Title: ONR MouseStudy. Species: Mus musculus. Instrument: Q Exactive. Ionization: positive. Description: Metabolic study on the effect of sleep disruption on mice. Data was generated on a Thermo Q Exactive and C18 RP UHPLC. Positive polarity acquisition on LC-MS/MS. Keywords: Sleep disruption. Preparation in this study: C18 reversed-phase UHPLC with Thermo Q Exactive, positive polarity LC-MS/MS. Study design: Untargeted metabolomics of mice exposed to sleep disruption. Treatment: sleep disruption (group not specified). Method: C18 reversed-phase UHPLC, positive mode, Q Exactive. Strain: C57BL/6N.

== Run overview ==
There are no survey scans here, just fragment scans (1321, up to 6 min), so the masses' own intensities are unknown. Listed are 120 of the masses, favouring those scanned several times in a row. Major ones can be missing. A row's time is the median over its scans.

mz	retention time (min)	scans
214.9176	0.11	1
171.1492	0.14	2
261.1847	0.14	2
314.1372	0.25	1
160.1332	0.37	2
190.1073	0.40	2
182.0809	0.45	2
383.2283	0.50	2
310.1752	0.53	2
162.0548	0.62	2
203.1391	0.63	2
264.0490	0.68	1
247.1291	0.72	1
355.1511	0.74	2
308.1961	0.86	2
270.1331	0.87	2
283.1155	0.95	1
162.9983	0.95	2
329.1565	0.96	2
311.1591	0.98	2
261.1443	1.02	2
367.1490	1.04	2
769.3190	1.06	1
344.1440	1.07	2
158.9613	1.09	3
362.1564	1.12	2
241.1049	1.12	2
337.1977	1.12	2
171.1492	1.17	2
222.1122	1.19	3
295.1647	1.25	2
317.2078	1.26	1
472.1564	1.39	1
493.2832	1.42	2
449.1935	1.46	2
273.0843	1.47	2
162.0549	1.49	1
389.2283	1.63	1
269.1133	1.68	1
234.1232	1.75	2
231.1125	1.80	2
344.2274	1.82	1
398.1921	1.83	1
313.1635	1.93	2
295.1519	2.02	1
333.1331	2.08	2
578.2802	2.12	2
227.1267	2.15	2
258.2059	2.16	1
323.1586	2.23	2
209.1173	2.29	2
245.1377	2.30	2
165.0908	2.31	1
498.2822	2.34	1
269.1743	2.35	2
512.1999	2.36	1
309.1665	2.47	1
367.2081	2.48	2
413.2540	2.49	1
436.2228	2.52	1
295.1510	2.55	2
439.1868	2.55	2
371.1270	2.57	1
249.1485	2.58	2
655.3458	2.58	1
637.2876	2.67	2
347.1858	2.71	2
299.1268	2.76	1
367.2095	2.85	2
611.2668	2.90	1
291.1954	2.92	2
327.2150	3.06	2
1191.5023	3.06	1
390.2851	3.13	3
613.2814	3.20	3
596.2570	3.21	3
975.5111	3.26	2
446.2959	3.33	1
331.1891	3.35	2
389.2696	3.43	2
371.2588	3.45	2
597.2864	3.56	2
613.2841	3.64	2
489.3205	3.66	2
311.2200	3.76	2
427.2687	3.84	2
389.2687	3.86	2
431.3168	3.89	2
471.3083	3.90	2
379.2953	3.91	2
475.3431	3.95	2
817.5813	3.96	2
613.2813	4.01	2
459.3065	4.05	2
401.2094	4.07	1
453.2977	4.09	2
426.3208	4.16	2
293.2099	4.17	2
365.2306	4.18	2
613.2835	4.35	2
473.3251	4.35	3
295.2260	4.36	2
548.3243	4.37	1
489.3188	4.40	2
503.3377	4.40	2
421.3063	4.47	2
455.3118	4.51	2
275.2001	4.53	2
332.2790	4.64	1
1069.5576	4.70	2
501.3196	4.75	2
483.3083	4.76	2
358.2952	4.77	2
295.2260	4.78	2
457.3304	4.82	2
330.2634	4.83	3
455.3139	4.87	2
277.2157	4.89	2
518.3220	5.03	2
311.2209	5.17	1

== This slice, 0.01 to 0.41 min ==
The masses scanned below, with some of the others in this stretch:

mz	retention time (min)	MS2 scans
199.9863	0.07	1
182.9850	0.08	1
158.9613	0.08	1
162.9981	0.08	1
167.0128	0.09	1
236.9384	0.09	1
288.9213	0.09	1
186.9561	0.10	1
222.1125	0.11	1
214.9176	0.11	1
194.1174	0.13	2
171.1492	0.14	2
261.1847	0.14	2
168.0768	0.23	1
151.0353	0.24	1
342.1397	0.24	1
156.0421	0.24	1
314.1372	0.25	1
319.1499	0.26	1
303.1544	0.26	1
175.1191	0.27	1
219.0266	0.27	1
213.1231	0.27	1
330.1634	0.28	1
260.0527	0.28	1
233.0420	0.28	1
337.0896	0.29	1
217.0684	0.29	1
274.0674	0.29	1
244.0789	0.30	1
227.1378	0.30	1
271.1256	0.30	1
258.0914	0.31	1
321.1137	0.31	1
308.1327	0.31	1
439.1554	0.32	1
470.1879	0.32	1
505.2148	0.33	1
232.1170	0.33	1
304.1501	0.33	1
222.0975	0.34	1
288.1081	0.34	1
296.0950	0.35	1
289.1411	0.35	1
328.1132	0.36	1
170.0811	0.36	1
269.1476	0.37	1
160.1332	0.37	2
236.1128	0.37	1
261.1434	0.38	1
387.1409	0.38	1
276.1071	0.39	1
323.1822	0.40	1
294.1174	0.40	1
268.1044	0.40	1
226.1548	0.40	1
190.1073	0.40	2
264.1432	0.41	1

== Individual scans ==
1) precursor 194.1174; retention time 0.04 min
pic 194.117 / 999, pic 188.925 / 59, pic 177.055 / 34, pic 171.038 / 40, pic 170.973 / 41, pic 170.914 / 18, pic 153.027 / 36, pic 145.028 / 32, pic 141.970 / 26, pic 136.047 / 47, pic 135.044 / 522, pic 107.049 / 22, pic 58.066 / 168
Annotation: Ion formula C11H16NO2+; adduct and structure open. This scan alone may not settle the call. Estimated probability 0.98.
Peak assignments: 58.066 C3H8N+ (loss of C8H8O2); 107.049 C7H7O+ (loss of C4H9NO); 135.044 C8H7O2+ (loss of C3H9N); 194.117 precursor

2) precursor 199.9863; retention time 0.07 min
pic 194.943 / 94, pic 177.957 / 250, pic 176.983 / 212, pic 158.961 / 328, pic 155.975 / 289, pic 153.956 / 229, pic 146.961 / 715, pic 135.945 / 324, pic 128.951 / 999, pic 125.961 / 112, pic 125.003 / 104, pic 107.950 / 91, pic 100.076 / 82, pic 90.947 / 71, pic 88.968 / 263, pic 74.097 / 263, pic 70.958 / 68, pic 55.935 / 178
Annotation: Reads as inorganic or metal-containing ion. Estimated probability 0.80.

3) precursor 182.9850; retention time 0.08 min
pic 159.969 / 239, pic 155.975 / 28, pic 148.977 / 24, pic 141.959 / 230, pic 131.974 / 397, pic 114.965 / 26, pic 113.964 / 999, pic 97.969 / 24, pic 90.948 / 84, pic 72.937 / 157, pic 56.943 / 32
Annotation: Reads as inorganic or metal-containing ion. Estimated probability 0.80.

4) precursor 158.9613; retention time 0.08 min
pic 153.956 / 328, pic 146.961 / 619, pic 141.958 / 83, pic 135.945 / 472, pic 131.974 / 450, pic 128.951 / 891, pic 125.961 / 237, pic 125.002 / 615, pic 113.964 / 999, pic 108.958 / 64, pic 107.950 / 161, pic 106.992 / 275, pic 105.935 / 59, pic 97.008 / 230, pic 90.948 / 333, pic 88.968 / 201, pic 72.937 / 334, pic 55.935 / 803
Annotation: Reads as salt cluster ion. Estimated probability 0.80.

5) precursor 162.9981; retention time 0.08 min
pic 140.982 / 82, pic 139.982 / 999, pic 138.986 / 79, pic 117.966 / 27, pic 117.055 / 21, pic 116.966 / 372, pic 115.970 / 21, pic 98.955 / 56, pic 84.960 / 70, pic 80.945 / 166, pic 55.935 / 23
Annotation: Reads as inorganic or metal-containing ion. Estimated probability 0.80.

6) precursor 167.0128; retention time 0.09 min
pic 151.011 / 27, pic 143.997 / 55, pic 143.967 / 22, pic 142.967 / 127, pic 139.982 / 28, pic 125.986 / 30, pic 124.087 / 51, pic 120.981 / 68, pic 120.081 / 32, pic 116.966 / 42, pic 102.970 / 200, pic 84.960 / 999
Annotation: Probably not a sample metabolite as such: calcium adduct ion, CaC5H7N2O2+. Estimated probability 0.86.

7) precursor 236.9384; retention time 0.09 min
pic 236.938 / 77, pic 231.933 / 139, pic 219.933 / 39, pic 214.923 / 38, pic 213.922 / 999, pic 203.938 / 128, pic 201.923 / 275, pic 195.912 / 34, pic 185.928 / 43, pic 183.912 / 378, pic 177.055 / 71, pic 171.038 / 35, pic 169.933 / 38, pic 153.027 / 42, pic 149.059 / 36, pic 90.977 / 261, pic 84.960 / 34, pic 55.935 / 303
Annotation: Reads as inorganic or metal-containing ion. Estimated probability 0.80.

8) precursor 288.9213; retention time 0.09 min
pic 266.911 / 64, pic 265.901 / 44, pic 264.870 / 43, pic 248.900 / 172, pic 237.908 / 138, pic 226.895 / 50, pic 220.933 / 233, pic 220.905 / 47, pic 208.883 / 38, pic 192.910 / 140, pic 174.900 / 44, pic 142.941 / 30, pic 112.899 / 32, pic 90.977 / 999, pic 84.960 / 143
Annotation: Reads as inorganic or metal-containing ion. Estimated probability 0.80.

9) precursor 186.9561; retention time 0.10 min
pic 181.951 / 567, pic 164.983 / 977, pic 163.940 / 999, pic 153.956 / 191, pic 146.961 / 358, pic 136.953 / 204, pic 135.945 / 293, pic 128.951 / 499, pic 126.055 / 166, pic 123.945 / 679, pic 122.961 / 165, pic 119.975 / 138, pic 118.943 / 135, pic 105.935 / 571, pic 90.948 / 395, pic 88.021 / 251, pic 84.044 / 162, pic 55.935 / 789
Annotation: Reads as inorganic or metal-containing ion. Estimated probability 0.80.

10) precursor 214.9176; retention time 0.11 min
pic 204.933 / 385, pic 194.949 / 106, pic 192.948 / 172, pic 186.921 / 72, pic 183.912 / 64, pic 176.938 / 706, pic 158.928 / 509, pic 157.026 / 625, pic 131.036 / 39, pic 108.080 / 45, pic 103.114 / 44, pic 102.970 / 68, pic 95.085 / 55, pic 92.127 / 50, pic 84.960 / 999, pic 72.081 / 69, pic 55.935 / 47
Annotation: Reads as inorganic or metal-containing ion. Estimated probability 0.80.

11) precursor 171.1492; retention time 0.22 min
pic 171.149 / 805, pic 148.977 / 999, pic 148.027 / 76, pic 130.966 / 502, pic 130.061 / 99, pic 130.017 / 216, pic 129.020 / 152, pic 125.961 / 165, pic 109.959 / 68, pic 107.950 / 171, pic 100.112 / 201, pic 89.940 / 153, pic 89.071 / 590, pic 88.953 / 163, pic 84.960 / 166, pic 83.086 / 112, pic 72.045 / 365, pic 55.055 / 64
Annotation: Ion formula probably C9H19N2O+. Some main peaks are unassigned, so the spectrum may be mixed.

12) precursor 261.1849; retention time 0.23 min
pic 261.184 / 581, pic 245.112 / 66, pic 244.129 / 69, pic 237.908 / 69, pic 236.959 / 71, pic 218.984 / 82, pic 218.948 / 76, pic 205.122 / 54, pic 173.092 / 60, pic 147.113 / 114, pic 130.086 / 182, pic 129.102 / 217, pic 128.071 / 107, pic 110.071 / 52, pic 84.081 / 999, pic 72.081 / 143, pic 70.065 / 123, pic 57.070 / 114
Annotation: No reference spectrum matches. No confident formula. Low-mass fragments fit 84.081 C5H10N+, 72.081 C4H10N+, 70.065 C4H8N+, 57.070 C4H9+.

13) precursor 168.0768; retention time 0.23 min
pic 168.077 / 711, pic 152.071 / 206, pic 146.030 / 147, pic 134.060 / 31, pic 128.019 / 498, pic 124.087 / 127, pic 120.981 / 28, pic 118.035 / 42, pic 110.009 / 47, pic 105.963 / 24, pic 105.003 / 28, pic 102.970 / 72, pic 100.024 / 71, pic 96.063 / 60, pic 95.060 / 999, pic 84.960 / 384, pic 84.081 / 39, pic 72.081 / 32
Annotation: Likely Spinacine, O=C(O)C1Cc2[nH]cnc2CN1 (C7H9N3O2, [M+H]+).

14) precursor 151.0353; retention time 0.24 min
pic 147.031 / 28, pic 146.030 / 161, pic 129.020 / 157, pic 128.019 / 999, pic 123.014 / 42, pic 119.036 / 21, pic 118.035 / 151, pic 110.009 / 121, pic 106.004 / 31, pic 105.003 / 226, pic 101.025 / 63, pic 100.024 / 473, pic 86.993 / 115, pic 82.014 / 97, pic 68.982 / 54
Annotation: Probably not a sample metabolite as such: magnesium adduct ion, MgC5H7N2O2+. Estimated probability 0.79.

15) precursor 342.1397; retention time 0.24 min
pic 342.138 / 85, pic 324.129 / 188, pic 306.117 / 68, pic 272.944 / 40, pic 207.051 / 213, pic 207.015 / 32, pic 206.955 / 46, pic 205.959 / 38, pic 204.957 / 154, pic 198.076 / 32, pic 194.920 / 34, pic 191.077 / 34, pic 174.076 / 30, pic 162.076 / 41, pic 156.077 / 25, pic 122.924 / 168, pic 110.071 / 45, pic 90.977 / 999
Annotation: Likely formula C12H23NO10 ([M+H]+, ion C12H24NO10+). Some main peaks are unassigned, so the spectrum may be mixed.

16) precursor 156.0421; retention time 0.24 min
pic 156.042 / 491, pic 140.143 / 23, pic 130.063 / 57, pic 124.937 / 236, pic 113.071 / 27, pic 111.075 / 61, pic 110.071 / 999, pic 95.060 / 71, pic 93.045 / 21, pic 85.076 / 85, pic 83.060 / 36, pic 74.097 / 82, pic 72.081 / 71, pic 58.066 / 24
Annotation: Ion formula probably C3H11NO4P+. The call may need more than this one scan. Some main peaks are unassigned, so the spectrum may be mixed.

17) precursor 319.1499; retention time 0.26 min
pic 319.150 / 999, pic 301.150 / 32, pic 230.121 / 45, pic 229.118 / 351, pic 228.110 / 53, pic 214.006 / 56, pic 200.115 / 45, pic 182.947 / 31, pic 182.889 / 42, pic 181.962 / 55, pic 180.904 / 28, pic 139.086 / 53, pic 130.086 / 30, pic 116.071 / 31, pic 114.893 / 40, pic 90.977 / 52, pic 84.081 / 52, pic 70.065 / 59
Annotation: Likely formula C13H22N2O7 ([M+H]+, ion C13H23N2O7+). This scan alone may not settle the call. Estimated probability 0.70.
Peak assignments: 70.065 C4H8N+; 84.081 C5H10N+; 116.071 C5H10NO2+; 130.086 C6H12NO2+ (loss of C7H11NO5); 139.086 C7H11N2O+ (loss of C6H12O6); 228.110 C10H16N2O4+•; 229.118 C10H17N2O4+ (loss of C3H6O3); 319.150 precursor

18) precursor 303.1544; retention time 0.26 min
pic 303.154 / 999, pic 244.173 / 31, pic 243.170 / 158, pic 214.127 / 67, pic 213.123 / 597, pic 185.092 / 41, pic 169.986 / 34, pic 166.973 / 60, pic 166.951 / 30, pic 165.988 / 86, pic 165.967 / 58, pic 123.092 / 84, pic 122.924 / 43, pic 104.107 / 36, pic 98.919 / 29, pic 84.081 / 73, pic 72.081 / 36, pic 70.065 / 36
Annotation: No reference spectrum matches. Candidate ion formulas, none certain: C13H23N2O6+ 0.71. If right, neutral C13H22N2O6, [M+H]+. Under C13H23N2O6+: fragments: 213.123 C10H17N2O3+, 185.092 C8H13N2O3+, 123.092 C7H11N2+, 104.107 C5H14NO+, 84.081 C5H10N+, 72.081 C4H10N+, 70.065 C4H8N+. Neutral losses: C6H12O6 to 123.092.

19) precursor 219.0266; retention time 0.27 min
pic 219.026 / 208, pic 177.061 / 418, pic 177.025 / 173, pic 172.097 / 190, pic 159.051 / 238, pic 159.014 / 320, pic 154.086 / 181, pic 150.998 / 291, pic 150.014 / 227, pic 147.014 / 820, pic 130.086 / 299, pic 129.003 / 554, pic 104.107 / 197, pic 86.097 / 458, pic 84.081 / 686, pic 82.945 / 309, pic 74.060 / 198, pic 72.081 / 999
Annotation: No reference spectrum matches. No confident formula. Low-mass fragments fit 74.060 C3H8NO+.

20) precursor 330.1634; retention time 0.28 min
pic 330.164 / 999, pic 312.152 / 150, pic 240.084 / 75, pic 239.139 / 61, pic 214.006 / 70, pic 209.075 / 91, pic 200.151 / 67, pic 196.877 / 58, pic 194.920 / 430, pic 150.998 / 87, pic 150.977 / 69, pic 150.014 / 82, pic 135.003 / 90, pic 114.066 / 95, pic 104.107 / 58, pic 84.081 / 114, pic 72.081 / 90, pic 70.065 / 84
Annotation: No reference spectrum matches. No confident formula. Neutral losses: H2O to 312.152. Low-mass fragments fit 104.107 C5H14NO+, 84.081 C5H10N+, 72.081 C4H10N+, 70.065 C4H8N+.

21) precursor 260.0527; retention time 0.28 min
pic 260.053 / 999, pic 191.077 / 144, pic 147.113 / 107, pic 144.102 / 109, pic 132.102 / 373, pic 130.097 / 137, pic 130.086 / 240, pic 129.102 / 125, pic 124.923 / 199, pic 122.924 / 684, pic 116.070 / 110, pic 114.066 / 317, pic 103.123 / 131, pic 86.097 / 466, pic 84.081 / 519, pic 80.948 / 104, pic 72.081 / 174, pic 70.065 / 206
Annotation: Likely formula C8H15NO6 ([M+K]+, ion C8H15KNO6+). This ion alone may not settle the call. Estimated probability 0.85.
Peak assignments: 70.065 C4H8N+ (loss of C4H7KO6); 72.081 C4H10N+ (loss of C4H5KO6); 84.081 C5H10N+ (loss of C3H5KO6); 86.097 C5H12N+ (loss of C3H3KO6); 116.070 C5H10NO2+ (loss of C3H5KO4); 130.086 C6H12NO2+ (loss of C2H3KO4); 132.102 C6H14NO2+ (loss of C2HKO4); 260.053 precursor

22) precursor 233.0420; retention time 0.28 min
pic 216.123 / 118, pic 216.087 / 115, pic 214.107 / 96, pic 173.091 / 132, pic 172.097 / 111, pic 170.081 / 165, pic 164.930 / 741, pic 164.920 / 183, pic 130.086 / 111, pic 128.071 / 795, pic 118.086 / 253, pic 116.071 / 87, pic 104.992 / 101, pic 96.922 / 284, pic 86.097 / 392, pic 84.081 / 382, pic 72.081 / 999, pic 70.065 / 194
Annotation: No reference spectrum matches. No confident formula. Low-mass fragments fit 116.071 C5H10NO2+, 84.081 C5H10N+, 72.081 C4H10N+, 70.065 C4H8N+.

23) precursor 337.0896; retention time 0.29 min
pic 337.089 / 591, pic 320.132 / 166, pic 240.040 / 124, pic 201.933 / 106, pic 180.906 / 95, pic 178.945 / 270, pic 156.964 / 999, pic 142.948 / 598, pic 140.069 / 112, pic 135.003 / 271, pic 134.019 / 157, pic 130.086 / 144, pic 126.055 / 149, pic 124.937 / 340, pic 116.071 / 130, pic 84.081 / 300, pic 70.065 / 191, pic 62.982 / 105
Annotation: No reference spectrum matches. No confident formula. Low-mass fragments fit 116.071 C5H10NO2+, 84.081 C5H10N+, 70.065 C4H8N+.

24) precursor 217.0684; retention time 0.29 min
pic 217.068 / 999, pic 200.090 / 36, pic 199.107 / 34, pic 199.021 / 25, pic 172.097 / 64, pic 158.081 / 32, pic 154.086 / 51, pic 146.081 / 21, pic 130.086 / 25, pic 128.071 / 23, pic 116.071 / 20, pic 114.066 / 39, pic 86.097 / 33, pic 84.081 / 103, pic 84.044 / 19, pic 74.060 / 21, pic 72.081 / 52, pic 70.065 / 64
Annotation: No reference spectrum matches. No confident formula. Low-mass fragments fit 84.044 C4H6NO+, 74.060 C3H8NO+, 70.065 C4H8N+.

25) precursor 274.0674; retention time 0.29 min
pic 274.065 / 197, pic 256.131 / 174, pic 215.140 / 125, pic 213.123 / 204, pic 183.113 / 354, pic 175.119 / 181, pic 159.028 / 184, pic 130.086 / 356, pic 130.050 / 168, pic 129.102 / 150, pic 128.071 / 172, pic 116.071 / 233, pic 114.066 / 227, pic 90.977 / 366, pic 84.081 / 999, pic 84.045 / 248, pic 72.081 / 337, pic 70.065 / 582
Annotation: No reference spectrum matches. No confident formula. Low-mass fragments fit 130.050 C5H8NO3+, 116.071 C5H10NO2+, 84.081 C5H10N+, 84.045 C4H6NO+, 72.081 C4H10N+, 70.065 C4H8N+.

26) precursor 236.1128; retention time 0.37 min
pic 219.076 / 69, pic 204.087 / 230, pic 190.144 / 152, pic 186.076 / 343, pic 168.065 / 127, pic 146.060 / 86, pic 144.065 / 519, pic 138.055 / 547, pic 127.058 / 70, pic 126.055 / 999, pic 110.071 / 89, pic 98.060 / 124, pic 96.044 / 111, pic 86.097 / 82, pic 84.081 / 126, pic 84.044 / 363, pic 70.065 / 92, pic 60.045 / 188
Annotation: Likely Methyl 2-acetamido-2-deoxy-glucopyranoside, COC1OC(CO)C(O)C(O)C1NC(C)=O or a close isomer (C9H17NO6, [M+H]+). Estimated probability 0.82.
Peak assignments: 60.045 C2H6NO+ (loss of C7H12O5); 70.065 C4H8N+ (loss of C5H10O6); 84.044 C4H6NO+ (loss of C5H12O5); 84.081 C5H10N+ (loss of C4H8O6); 86.097 C5H12N+ (loss of C4H6O6); 96.044 C5H6NO+; 98.060 C5H8NO+ (loss of C4H10O5); 126.055 C6H8NO2+; 138.055 C7H8NO2+; 144.065 C6H10NO3+ (loss of C3H8O3); 146.060 C9H8NO+; 168.065 C8H10NO3+; 186.076 C8H12NO4+; 204.087 C8H14NO5+ (loss of CH4O)
Ranked candidates for C9H17NO6 [M+H]+: Methyl 2-acetamido-2-deoxy-glucopyranoside, COC1OC(CO)C(O)C(O)C1NC(C)=O 0.29; COC1OC(CO)C(O)C(NC(C)=O)C1O 0.04; COC1OC(C(O)CO)C(O)C1NC(C)=O 0.03; none of these 0.64

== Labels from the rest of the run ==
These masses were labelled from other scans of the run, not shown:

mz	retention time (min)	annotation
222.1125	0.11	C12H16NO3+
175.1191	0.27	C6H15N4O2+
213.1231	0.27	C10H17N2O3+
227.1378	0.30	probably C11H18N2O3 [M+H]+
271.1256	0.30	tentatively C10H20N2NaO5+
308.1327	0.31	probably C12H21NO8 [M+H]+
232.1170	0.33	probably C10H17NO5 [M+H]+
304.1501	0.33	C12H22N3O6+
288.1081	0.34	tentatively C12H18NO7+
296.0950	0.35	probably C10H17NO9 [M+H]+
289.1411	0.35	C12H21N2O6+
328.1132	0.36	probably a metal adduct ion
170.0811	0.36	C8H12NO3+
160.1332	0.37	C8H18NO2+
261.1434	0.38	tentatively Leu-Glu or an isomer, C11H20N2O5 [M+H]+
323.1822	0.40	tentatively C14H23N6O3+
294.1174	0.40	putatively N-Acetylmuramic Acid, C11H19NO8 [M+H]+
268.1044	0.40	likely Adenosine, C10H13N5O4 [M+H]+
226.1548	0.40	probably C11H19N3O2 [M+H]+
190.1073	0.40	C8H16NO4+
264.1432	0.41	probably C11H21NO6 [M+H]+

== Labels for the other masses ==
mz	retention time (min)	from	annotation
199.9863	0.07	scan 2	probably an inorganic or metal-containing ion
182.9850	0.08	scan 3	probably an inorganic or metal-containing ion
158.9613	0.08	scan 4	probably a salt cluster ion
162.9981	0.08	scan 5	probably an inorganic or metal-containing ion
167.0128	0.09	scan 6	probably a calcium adduct ion
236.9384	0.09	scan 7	probably an inorganic or metal-containing ion
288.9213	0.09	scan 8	probably an inorganic or metal-containing ion
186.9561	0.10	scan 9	probably an inorganic or metal-containing ion
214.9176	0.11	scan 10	probably an inorganic or metal-containing ion
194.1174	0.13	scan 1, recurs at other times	probably C11H16NO2+ (perhaps background, or a peak's tail)
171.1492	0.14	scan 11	tentatively C9H19N2O+ (the spectrum may be mixed)
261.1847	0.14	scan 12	unlabelled
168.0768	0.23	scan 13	likely Spinacine, C7H9N3O2 [M+H]+
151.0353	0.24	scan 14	probably a magnesium adduct ion
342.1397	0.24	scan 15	probably C12H23NO10 [M+H]+ (the spectrum may be mixed)
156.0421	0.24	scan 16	tentatively C3H11NO4P+ (the spectrum may be mixed)
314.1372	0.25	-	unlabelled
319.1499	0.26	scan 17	probably C13H22N2O7 [M+H]+
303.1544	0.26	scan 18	unlabelled
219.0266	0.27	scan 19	unlabelled
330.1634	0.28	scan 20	unlabelled
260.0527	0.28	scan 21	probably C8H15NO6 [M+K]+
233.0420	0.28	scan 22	unlabelled
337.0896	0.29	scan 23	unlabelled
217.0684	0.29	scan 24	unlabelled
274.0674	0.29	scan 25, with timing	probably [M+K]+ of the molecule that gives 236.1128 (likely Methyl 2-acetamido-2-deoxy-glucopyranoside or an isomer)
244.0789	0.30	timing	probably [M+Na]+ of the molecule that gives 260.0527 (C8H15NO6)
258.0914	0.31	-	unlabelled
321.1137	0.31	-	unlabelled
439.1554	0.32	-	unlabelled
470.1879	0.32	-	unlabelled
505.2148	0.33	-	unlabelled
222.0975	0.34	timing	probably [M+H]+ of the molecule that gives 260.0527 (C8H15NO6)
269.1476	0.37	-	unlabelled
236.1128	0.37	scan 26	likely Methyl 2-acetamido-2-deoxy-glucopyranoside or an isomer, C9H17NO6 [M+H]+
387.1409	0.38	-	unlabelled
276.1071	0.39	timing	probably [M+H-H2O]+ of the molecule that gives 294.1174 (putatively N-Acetylmuramic Acid)

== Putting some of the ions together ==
- At 0.28 min, 3 masses probably come from one molecule, C8H15NO6: 260.0527 [M+K]+, 222.0975 [M+H]+ and 244.0789 [M+Na]+.
- At 0.37 min, 2 masses probably come from one molecule, likely Methyl 2-acetamido-2-deoxy-glucopyranoside or an isomer (C9H17NO6): 236.1128 [M+H]+ and 274.0674 [M+K]+.
- At 0.40 min, 2 masses probably come from one molecule, putatively N-Acetylmuramic Acid (C11H19NO8): 294.1174 [M+H]+ and 276.1071 [M+H-H2O]+.